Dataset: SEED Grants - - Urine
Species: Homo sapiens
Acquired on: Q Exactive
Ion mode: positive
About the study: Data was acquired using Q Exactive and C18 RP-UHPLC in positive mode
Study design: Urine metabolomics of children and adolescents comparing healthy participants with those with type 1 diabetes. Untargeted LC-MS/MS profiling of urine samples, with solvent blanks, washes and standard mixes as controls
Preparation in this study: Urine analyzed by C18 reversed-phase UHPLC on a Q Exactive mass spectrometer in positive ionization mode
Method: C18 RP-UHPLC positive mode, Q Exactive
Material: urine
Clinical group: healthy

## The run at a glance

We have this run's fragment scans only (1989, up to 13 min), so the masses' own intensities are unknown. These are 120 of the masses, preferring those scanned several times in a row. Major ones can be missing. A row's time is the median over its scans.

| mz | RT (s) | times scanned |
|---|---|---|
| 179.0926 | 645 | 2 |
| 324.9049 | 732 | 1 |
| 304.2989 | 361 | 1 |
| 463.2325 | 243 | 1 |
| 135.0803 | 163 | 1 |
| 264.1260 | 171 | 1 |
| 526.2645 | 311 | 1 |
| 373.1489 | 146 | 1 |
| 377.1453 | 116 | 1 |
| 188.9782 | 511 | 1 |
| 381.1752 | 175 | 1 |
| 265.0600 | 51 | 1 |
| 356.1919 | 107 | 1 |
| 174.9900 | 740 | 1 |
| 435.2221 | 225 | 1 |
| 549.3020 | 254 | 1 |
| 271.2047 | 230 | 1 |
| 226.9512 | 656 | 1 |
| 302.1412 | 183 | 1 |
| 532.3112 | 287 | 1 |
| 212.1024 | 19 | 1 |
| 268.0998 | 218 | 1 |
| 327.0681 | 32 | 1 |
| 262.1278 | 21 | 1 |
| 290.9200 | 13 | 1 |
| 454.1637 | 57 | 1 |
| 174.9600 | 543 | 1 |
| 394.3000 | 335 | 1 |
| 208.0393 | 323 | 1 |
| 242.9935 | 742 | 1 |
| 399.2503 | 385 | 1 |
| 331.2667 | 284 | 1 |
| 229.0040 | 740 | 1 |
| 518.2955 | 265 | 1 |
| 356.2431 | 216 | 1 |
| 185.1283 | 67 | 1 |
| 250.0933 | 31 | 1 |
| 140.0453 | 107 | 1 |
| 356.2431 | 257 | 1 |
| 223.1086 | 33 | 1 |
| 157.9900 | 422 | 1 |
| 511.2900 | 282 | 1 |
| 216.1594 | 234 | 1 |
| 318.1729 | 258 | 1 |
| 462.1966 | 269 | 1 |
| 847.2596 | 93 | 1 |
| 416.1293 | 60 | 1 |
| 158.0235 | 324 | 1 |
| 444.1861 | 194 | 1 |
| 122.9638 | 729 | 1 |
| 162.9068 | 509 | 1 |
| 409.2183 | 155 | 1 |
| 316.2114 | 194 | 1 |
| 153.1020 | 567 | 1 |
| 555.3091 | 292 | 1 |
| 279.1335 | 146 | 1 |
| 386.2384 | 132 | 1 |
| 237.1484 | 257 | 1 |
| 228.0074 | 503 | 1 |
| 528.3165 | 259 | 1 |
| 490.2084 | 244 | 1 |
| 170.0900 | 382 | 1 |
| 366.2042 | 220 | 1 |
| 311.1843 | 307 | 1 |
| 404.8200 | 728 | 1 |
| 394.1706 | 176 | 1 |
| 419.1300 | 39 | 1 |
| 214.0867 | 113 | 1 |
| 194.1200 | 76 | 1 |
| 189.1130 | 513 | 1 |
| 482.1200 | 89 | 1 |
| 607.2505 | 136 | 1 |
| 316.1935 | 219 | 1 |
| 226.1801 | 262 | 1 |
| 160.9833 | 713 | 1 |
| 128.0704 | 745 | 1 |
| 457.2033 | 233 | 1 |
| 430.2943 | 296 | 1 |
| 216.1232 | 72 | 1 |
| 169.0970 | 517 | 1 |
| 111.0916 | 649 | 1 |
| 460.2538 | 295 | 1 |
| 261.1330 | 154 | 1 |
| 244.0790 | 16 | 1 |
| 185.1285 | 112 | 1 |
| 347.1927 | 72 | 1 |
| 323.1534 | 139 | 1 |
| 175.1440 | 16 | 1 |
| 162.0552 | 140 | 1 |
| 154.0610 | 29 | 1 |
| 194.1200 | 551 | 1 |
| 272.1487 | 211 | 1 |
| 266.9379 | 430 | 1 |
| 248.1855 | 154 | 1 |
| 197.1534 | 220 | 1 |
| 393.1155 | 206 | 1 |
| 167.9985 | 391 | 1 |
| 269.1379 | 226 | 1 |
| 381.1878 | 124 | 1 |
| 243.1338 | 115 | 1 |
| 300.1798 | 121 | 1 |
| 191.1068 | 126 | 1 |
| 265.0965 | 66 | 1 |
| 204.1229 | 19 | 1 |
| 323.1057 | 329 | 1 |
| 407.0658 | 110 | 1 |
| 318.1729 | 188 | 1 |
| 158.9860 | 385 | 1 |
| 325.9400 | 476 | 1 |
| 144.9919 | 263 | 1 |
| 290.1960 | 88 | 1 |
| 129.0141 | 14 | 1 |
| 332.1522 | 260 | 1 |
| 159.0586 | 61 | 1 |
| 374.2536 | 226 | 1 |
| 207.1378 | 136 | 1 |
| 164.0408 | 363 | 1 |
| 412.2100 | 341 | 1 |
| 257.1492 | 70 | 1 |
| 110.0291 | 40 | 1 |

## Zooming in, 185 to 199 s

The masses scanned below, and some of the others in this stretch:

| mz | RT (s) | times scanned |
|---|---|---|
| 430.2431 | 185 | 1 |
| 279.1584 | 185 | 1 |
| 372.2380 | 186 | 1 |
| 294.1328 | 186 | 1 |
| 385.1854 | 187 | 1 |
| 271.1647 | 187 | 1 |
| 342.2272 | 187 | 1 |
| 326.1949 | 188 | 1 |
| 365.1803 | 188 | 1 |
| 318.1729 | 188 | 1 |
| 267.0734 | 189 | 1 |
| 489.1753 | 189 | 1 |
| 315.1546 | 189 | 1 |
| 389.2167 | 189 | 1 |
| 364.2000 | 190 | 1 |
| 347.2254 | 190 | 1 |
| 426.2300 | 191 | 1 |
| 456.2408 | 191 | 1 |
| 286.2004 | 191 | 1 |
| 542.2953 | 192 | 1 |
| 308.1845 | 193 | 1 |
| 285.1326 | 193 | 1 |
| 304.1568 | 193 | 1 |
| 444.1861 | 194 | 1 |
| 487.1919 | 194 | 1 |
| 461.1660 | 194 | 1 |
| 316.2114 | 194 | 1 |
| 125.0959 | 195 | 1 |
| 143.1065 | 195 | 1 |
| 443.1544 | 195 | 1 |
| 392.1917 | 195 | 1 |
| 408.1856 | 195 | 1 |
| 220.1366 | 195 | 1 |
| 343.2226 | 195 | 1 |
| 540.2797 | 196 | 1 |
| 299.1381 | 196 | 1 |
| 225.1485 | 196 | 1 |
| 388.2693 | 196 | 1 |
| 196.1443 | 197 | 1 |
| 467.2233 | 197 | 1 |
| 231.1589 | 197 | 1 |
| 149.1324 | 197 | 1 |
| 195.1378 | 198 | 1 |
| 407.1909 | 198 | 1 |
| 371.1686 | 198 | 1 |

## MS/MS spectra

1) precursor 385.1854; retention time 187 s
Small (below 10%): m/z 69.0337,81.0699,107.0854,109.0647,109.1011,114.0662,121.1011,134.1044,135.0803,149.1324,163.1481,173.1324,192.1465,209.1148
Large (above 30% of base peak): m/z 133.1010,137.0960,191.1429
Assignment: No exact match. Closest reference: a known compound, CC(=O)CCC1=C(C)C(OC2OC(CO)C(O)C(O)C2O)C(O)CC1(C)C ([M+H-H2O]+ 371.2064), shifted by +13.9793 (+O -H2). That gives C19H29O8+. The scaffold is a hypothesis.
Assigned peaks:
191.1429 C13H19O+
173.1324 C13H17+
163.1481 C12H19+
149.1324 C11H17+
137.0960 C9H13O+
135.0803 C9H11O+
133.1010 C10H13+
121.1011 C9H13+
109.1011 C8H13+
109.0647 C7H9O+
107.0854 C8H11+
81.0699 C6H9+

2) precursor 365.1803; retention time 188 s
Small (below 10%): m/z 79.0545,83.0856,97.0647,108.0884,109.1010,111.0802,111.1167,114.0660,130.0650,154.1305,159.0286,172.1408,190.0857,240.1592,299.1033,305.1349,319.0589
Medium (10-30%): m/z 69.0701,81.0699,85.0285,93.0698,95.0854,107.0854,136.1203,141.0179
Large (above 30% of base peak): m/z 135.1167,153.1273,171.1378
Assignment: C16H29O9+; most likely C16H28O9 as [M+H]+. No structure assigned.
Assigned peaks:
171.1378 C10H19O2+
153.1273 C10H17O+
141.0179 C6H5O4+
135.1167 C10H15+
111.1167 C8H15+
109.1010 C8H13+
107.0854 C8H11+
97.0647 C6H9O+
95.0854 C7H11+
93.0698 C7H9+
85.0285 C4H5O2+
83.0856 C6H11+
81.0699 C6H9+
79.0545 C6H7+
69.0701 C5H9+

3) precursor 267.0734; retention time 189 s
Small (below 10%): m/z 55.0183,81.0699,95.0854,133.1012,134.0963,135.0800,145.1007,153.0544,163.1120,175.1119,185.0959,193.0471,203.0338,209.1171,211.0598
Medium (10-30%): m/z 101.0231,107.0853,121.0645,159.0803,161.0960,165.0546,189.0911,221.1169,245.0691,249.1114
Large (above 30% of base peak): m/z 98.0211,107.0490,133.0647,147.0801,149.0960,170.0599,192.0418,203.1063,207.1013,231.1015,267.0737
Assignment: C13H12N2NaO3+; most likely C13H12N2O3 as [M+Na]+. No structure assigned.
Assigned peaks:
267.0737 C13H12N2NaO3+ precursor
192.0418 C11H7NNaO+ (loss of C2H5NO2)
170.0599 C11H8NO+ (loss of C2H4NNaO2)
165.0546 C9H9O3+
159.0803 C11H11O+
153.0544 C8H9O3+
147.0801 C10H11O+
135.0800 C9H11O+
133.0647 C9H9O+
121.0645 C8H9O+
107.0490 C7H7O+
101.0231 C4H5O3+
98.0211 C2H5NNaO2+
81.0699 C6H9+
55.0183 C3H3O+
Possible structures for C13H12N2O3 [M+Na]+ (probability):
0.18 Indolyl-3-acryloylglycine, O=C(O)CNC(=O)C=Cc1c[nH]c2ccccc12
0.18 2-[3-(1H-indol-2-yl)prop-2-enoylamino]acetic acid, O=C(O)CNC(=O)C=Cc1cc2ccccc2[nH]1
0.64 other

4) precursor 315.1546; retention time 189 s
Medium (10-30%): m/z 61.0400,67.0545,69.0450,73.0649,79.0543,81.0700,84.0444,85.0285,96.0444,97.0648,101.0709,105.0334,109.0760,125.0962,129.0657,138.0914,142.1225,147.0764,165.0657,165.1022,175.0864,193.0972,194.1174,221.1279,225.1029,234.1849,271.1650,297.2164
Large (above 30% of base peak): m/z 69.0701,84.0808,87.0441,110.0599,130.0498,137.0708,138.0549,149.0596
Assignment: Best ion formula, uncertain: C14H23N2O6+.
Assigned peaks:
271.1650 C13H23N2O4+ (loss of CO2)
225.1029 C14H13N2O+
221.1279 C12H17N2O2+ (loss of C2H6O4)
194.1174 C11H16NO2+
193.0972 C10H13N2O2+
165.1022 C9H13N2O+
165.0657 C8H9N2O2+
149.0596 C9H9O2+
147.0764 C5H11N2O3+
142.1225 C8H16NO+
138.0914 C8H12NO+
138.0549 C7H8NO2+
137.0708 C7H9N2O+
130.0498 C5H8NO3+
129.0657 C5H9N2O2+
125.0962 C8H13O+
110.0599 C6H8NO+
109.0760 C6H9N2+
105.0334 C7H5O+
101.0709 C4H9N2O+
97.0648 C6H9O+
96.0444 C5H6NO+
87.0441 C4H7O2+
85.0285 C4H5O2+
84.0808 C5H10N+
84.0444 C4H6NO+
81.0700 C6H9+
79.0543 C6H7+
73.0649 C4H9O+
69.0701 C5H9+
69.0450 C3H5N2+
67.0545 C5H7+

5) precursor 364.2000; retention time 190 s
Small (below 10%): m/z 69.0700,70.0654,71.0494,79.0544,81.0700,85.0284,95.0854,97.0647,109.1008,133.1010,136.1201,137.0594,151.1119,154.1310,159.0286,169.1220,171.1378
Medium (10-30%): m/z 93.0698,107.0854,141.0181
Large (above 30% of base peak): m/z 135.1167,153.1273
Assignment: By mass alone: 153.1273 C10H17O+, 135.1167 C10H15+, 107.0854 C8H11+, 93.0698 C7H9+, 85.0284 C4H5O2+, 81.0700 C6H9+, 79.0544 C6H7+, 71.0494 C4H7O+. No formula scored well. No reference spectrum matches.

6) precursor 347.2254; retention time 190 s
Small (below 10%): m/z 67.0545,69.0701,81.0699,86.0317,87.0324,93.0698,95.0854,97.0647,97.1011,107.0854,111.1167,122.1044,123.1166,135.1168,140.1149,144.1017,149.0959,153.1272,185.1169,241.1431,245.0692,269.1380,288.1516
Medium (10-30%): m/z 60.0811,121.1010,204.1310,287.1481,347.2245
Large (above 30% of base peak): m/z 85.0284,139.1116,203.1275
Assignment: By mass alone: 144.1017 C7H14NO2+, 139.1116 C9H15O+, 121.1010 C9H13+, 85.0284 C4H5O2+, 81.0699 C6H9+, 60.0811 C3H10N+. Possible markers: 85.0284 (the acylcarnitine marker). No formula scored well. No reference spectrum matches.

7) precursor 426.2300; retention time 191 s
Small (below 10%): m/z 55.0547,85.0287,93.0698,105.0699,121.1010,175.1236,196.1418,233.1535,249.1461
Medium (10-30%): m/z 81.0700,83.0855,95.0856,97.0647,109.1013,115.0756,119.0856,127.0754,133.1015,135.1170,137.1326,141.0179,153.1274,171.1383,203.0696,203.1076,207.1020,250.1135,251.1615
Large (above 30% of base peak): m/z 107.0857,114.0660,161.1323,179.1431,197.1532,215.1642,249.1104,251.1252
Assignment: By mass alone: 171.1383 C10H19O2+, 161.1323 C12H17+, 153.1274 C10H17O+, 137.1326 C10H17+, 135.1170 C10H15+, 133.1015 C10H13+, 127.0754 C7H11O2+, 121.1010 C9H13+, 119.0856 C9H11+, 115.0756 C6H11O2+, 114.0660 C4H8N3O+, 109.1013 C8H13+, 107.0857 C8H11+, 105.0699 C8H9+, 97.0647 C6H9O+, 95.0856 C7H11+, 93.0698 C7H9+, 85.0287 C4H5O2+, 83.0855 C6H11+, 81.0700 C6H9+, 55.0547 C4H7+. No formula scored well. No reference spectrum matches.

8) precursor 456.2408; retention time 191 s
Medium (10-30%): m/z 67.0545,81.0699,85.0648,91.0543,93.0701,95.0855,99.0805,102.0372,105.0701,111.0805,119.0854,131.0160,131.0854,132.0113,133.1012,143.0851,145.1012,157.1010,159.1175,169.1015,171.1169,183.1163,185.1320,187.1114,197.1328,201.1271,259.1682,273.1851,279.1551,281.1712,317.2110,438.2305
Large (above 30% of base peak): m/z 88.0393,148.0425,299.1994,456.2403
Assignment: Composition C23H38NO6S+; not identified further.
Assigned peaks:
456.2403 C23H38NO6S+ precursor
438.2305 C23H36NO5S+ (loss of H2O)
317.2110 C20H29O3+
299.1994 C20H27O2+
273.1851 C18H25O2+
259.1682 C17H23O2+
201.1271 C14H17O+
197.1328 C15H17+
187.1114 C13H15O+
185.1320 C14H17+
183.1163 C14H15+
171.1169 C13H15+
169.1015 C13H13+
159.1175 C12H15+
157.1010 C12H13+
148.0425 C5H10NO2S+
145.1012 C11H13+
143.0851 C11H11+
133.1012 C10H13+
132.0113 C4H6NO2S+
131.0854 C10H11+
131.0160 C5H7O2S+
119.0854 C9H11+
111.0805 C7H11O+
105.0701 C8H9+
102.0372 C4H8NS+
99.0805 C6H11O+
95.0855 C7H11+
93.0701 C7H9+
91.0543 C7H7+
88.0393 C3H6NO2+
85.0648 C5H9O+
81.0699 C6H9+
67.0545 C5H7+

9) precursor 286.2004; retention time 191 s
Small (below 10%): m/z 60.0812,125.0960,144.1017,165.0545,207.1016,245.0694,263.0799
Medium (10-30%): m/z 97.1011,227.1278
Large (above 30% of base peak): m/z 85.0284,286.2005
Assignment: Best ion formula, uncertain: C15H28NO4+. Likely class: Fatty Acyls.
Assigned peaks:
286.2005 C15H28NO4+ precursor
227.1278 C12H19O4+ (loss of C3H9N)
125.0960 C8H13O+
97.1011 C7H13+
85.0284 C4H5O2+
60.0812 C3H10N+

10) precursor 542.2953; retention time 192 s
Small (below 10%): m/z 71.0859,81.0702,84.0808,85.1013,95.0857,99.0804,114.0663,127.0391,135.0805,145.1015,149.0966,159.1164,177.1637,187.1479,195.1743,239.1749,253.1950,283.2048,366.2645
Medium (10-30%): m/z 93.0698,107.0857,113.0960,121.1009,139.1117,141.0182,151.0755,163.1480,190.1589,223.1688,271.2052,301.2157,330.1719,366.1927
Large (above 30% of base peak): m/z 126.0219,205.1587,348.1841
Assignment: By mass alone: 163.1480 C12H19+, 159.1164 C12H15+, 151.0755 C9H11O2+, 149.0966 C10H13O+, 145.1015 C11H13+, 141.0182 C6H5O4+, 139.1117 C9H15O+, 135.0805 C9H11O+, 127.0391 C6H7O3+, 121.1009 C9H13+, 114.0663 C4H8N3O+, 113.0960 C7H13O+, 107.0857 C8H11+, 99.0804 C6H11O+, 95.0857 C7H11+, 93.0698 C7H9+, 85.1013 C6H13+, 81.0702 C6H9+, 71.0859 C5H11+. No formula scored well. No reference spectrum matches.

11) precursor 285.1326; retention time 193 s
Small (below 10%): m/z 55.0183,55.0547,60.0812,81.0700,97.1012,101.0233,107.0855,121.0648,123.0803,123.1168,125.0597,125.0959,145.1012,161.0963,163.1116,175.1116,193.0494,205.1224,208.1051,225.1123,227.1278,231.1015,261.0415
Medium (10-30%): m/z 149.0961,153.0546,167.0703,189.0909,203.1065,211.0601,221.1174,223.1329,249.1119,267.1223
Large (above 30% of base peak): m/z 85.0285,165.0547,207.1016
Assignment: C14H21O6+; most likely C14H20O6 as [M+H]+. No structure assigned.
Assigned peaks:
267.1223 C14H19O5+ (loss of H2O)
249.1119 C14H17O4+ (loss of 2 H2O)
231.1015 C14H15O3+ (loss of 3 H2O)
227.1278 C12H19O4+ (loss of C2H2O2)
223.1329 C13H19O3+ (loss of CH2O3)
221.1174 C13H17O3+ (loss of CH2O2 + H2O)
211.0601 C10H11O5+ (loss of C4H10O)
207.1016 C12H15O3+ (loss of C2H6O3)
205.1224 C13H17O2+ (loss of CH4O4)
203.1065 C13H15O2+
189.0909 C12H13O2+
167.0703 C9H11O3+
165.0547 C9H9O3+
163.1116 C11H15O+
153.0546 C8H9O3+
149.0961 C10H13O+
125.0959 C8H13O+
125.0597 C7H9O2+
121.0648 C8H9O+
107.0855 C8H11+
101.0233 C4H5O3+
97.1012 C7H13+
85.0285 C4H5O2+
55.0183 C3H3O+
Possible structures for C14H20O6 [M+H]+ (probability):
0.21 Cc1c(CCCC(C)O)oc(CCC(=O)O)c1C(=O)O
0.79 other

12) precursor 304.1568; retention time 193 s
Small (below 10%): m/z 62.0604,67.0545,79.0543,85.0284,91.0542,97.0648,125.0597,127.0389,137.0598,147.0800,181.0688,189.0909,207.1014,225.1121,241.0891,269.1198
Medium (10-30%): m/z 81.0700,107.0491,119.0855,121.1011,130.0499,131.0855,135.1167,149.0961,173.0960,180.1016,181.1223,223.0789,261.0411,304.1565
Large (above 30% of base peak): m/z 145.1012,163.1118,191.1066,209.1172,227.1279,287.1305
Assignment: Formula only (level 4): ion C14H26NO4S+; adduct uncertain.
Assigned peaks:
304.1565 C14H26NO4S+ precursor
287.1305 C14H23O4S+ (loss of NH3)
269.1198 C14H21O3S+ (loss of H2O + NH3)
241.0891 C12H17O3S+
227.1279 C12H19O4+ (loss of C2H7NS)
225.1121 C12H17O4+
223.0789 C12H15O2S+
209.1172 C12H17O3+
207.1014 C12H15O3+
191.1066 C12H15O2+
189.0909 C12H13O2+
181.1223 C11H17O2+
180.1016 C10H14NO2+
173.0960 C12H13O+
163.1118 C11H15O+
149.0961 C10H13O+
147.0800 C10H11O+
145.1012 C11H13+
137.0598 C8H9O2+
135.1167 C10H15+
131.0855 C10H11+
127.0389 C6H7O3+
125.0597 C7H9O2+
121.1011 C9H13+
119.0855 C9H11+
107.0491 C7H7O+
97.0648 C6H9O+
91.0542 C7H7+
85.0284 C4H5O2+
81.0700 C6H9+
79.0543 C6H7+
67.0545 C5H7+

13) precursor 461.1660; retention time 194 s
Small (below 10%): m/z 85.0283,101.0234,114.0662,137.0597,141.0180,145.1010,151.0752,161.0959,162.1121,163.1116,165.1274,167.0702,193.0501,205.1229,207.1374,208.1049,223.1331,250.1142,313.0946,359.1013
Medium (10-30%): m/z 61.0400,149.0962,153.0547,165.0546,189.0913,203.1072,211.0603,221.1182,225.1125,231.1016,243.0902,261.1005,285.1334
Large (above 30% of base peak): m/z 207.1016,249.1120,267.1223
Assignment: C20H29O12+; most likely C20H28O12 as [M+H]+. No structure assigned.
Assigned peaks:
285.1334 C14H21O6+
267.1223 C14H19O5+
249.1120 C14H17O4+
231.1016 C14H15O3+
225.1125 C12H17O4+
223.1331 C13H19O3+
211.0603 C10H11O5+
207.1374 C13H19O2+
207.1016 C12H15O3+
205.1229 C13H17O2+
203.1072 C13H15O2+
193.0501 C10H9O4+
189.0913 C12H13O2+
167.0702 C9H11O3+
165.1274 C11H17O+
165.0546 C9H9O3+
163.1116 C11H15O+
161.0959 C11H13O+
153.0547 C8H9O3+
151.0752 C9H11O2+
149.0962 C10H13O+
145.1010 C11H13+
141.0180 C6H5O4+
137.0597 C8H9O2+
101.0234 C4H5O3+
85.0283 C4H5O2+

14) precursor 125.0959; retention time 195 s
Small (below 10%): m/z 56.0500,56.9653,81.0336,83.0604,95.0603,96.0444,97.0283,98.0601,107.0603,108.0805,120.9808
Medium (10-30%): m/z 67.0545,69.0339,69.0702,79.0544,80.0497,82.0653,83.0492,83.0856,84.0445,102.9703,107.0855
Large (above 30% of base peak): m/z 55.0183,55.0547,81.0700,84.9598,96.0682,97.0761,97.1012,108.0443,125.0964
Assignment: Composition C8H13O+; not identified further.
Assigned peaks:
125.0964 C8H13O+ precursor
107.0855 C8H11+ (loss of H2O)
97.1012 C7H13+ (loss of CO)
83.0856 C6H11+ (loss of C2H2O)
83.0492 C5H7O+ (loss of C3H6)
81.0700 C6H9+ (loss of C2H4O)
81.0336 C5H5O+ (loss of C3H8)
79.0544 C6H7+ (loss of C2H6O)
69.0702 C5H9+ (loss of C3H4O)
69.0339 C4H5O+ (loss of C4H8)
67.0545 C5H7+ (loss of C3H6O)
55.0547 C4H7+ (loss of C4H6O)
55.0183 C3H3O+ (loss of C5H10)

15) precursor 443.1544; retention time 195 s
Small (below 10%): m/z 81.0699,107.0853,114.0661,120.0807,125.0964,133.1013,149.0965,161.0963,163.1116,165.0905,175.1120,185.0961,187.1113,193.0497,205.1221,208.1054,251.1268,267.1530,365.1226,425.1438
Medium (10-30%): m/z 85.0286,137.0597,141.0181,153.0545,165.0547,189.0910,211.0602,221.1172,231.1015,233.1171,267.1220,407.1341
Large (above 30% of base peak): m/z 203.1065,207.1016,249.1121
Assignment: Appears at about the same time as scan 13, and the two masses fit one molecule, C20H28O12, as [M+H]+ there and [M+H-H2O]+ here. That would make the ion C20H27O11+.
Assigned peaks:
425.1438 C20H25O10+ (loss of H2O)
407.1341 C20H23O9+ (loss of 2 H2O)
365.1226 C18H21O8+ (loss of C2H6O3)
267.1220 C14H19O5+
251.1268 C14H19O4+
249.1121 C14H17O4+
233.1171 C14H17O3+
231.1015 C14H15O3+
221.1172 C13H17O3+
211.0602 C10H11O5+
207.1016 C12H15O3+
203.1065 C13H15O2+
193.0497 C10H9O4+
189.0910 C12H13O2+
165.0547 C9H9O3+
163.1116 C11H15O+
161.0963 C11H13O+
153.0545 C8H9O3+
149.0965 C10H13O+
141.0181 C6H5O4+
137.0597 C8H9O2+
107.0853 C8H11+
85.0286 C4H5O2+

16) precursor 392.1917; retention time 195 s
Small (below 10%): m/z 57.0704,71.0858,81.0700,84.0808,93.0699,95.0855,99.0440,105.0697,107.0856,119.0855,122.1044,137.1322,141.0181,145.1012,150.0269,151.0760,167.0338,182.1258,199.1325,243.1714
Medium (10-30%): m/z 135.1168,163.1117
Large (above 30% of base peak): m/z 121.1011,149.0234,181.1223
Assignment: C17H30NO9+; most likely C17H26O9 as [M+NH4]+. No structure assigned.
Assigned peaks:
199.1325 C11H19O3+
181.1223 C11H17O2+
163.1117 C11H15O+
151.0760 C9H11O2+
149.0234 C8H5O3+
145.1012 C11H13+
137.1322 C10H17+
135.1168 C10H15+
121.1011 C9H13+
107.0856 C8H11+
93.0699 C7H9+
81.0700 C6H9+
71.0858 C5H11+
57.0704 C4H9+

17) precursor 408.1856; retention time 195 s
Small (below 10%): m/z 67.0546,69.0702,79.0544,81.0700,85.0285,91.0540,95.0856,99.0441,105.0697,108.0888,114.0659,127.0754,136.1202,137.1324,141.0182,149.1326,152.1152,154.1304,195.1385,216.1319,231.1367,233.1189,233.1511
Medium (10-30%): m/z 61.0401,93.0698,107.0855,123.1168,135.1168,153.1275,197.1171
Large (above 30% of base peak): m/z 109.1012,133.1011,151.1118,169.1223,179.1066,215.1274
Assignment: C17H30NO10+; most likely C17H26O10 as [M+NH4]+. No structure assigned.
Assigned peaks:
215.1274 C11H19O4+
197.1171 C11H17O3+
179.1066 C11H15O2+
169.1223 C10H17O2+
153.1275 C10H17O+
151.1118 C10H15O+
149.1326 C11H17+
141.0182 C6H5O4+
135.1168 C10H15+
133.1011 C10H13+
123.1168 C9H15+
109.1012 C8H13+
107.0855 C8H11+
105.0697 C8H9+
95.0856 C7H11+
93.0698 C7H9+
91.0540 C7H7+
85.0285 C4H5O2+
81.0700 C6H9+

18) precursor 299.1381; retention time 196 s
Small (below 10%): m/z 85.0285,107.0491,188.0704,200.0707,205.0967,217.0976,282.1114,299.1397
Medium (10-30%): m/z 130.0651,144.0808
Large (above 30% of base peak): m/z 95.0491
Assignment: C17H19N2O3+; most likely C17H18N2O3 as [M+H]+. No structure assigned.
Assigned peaks:
299.1397 C17H19N2O3+ precursor
282.1114 C17H16NO3+ (loss of NH3)
217.0976 C12H13N2O2+ (loss of C5H6O)
144.0808 C10H10N+
130.0651 C9H8N+
95.0491 C6H7O+
Possible structures for C17H18N2O3 [M+H]+ (probability):
0.15 Cc1ccc(CNC(Cc2c[nH]c3ccccc23)C(=O)O)o1
0.85 other

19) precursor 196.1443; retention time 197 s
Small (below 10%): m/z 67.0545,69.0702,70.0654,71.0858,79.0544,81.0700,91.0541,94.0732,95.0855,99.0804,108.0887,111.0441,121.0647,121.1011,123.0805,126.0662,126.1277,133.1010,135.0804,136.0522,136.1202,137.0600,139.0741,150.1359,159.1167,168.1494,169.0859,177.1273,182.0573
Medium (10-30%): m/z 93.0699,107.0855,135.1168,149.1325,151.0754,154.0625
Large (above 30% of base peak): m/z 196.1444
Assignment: Best ion formula, uncertain: C10H18N3O+.
Assigned peaks:
196.1444 C10H18N3O+ precursor
168.1494 C9H18N3+ (loss of CO)
139.0741 C6H9N3O+•
135.0804 C9H11O+ (loss of CH7N3)
126.1277 C8H16N+ (loss of C2H2N2O)
126.0662 C5H8N3O+ (loss of C5H10)
123.0805 C8H11O+ (loss of C2H7N3)
121.1011 C9H13+ (loss of CH5N3O)
121.0647 C8H9O+ (loss of C2H9N3)
107.0855 C8H11+ (loss of C2H7N3O)
99.0804 C6H11O+ (loss of C4H7N3)
95.0855 C7H11+
93.0699 C7H9+
91.0541 C7H7+
81.0700 C6H9+
79.0544 C6H7+
71.0858 C5H11+
70.0654 C4H8N+
69.0702 C5H9+
67.0545 C5H7+

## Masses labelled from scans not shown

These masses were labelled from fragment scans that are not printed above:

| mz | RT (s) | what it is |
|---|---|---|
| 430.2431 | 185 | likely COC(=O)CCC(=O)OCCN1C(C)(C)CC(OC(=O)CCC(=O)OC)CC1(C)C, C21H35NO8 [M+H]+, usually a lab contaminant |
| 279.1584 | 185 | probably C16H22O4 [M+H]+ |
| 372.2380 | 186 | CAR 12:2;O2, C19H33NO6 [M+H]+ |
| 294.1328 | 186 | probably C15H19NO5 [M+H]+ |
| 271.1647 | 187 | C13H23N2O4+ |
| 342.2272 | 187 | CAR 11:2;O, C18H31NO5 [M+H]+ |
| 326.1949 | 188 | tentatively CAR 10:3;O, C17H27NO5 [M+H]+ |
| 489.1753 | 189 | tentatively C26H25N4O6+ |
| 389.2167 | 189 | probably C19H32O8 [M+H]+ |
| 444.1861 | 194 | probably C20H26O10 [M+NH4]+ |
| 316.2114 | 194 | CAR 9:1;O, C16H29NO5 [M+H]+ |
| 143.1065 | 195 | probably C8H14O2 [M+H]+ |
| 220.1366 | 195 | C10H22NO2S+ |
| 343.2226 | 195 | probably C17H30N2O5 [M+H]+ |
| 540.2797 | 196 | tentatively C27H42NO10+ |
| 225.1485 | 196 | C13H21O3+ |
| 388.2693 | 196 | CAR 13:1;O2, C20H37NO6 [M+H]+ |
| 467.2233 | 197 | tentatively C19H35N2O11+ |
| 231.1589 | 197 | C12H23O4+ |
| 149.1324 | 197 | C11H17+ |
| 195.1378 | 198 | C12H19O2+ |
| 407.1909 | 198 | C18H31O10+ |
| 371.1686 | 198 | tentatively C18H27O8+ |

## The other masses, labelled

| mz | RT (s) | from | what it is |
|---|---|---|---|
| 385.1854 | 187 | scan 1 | C19H29O8+ |
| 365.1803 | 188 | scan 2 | probably C16H28O9 [M+H]+ |
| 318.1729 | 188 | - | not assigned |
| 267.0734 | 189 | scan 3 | probably C13H12N2O3 [M+Na]+ |
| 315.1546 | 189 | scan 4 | tentatively C14H23N2O6+ |
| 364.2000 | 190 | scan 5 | not assigned |
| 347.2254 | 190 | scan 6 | not assigned |
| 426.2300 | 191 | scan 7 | not assigned |
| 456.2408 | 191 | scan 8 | C23H38NO6S+ |
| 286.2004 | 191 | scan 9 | tentatively C15H28NO4+ |
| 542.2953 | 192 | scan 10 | not assigned |
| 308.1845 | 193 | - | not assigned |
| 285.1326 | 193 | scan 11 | probably C14H20O6 [M+H]+ |
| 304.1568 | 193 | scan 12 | C14H26NO4S+ |
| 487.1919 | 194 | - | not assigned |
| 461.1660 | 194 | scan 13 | probably C20H28O12 [M+H]+ |
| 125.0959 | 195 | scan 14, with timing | probably [M+H-H2O]+ of the molecule that gives 143.1065 (C8H14O2) |
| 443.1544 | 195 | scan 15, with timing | probably [M+H-H2O]+ of the molecule that gives 461.1660 (C20H28O12) |
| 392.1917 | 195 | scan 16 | probably C17H26O9 [M+NH4]+ |
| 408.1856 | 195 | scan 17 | probably C17H26O10 [M+NH4]+ |
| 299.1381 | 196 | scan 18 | probably C17H18N2O3 [M+H]+ |
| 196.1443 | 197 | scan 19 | tentatively C10H18N3O+ |

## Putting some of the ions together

- At 194 s, 2 masses probably come from one molecule, C20H28O12: 461.1660 [M+H]+ and 443.1544 [M+H-H2O]+.
- At 195 s, 2 masses probably come from one molecule, C8H14O2: 143.1065 [M+H]+ and 125.0959 [M+H-H2O]+.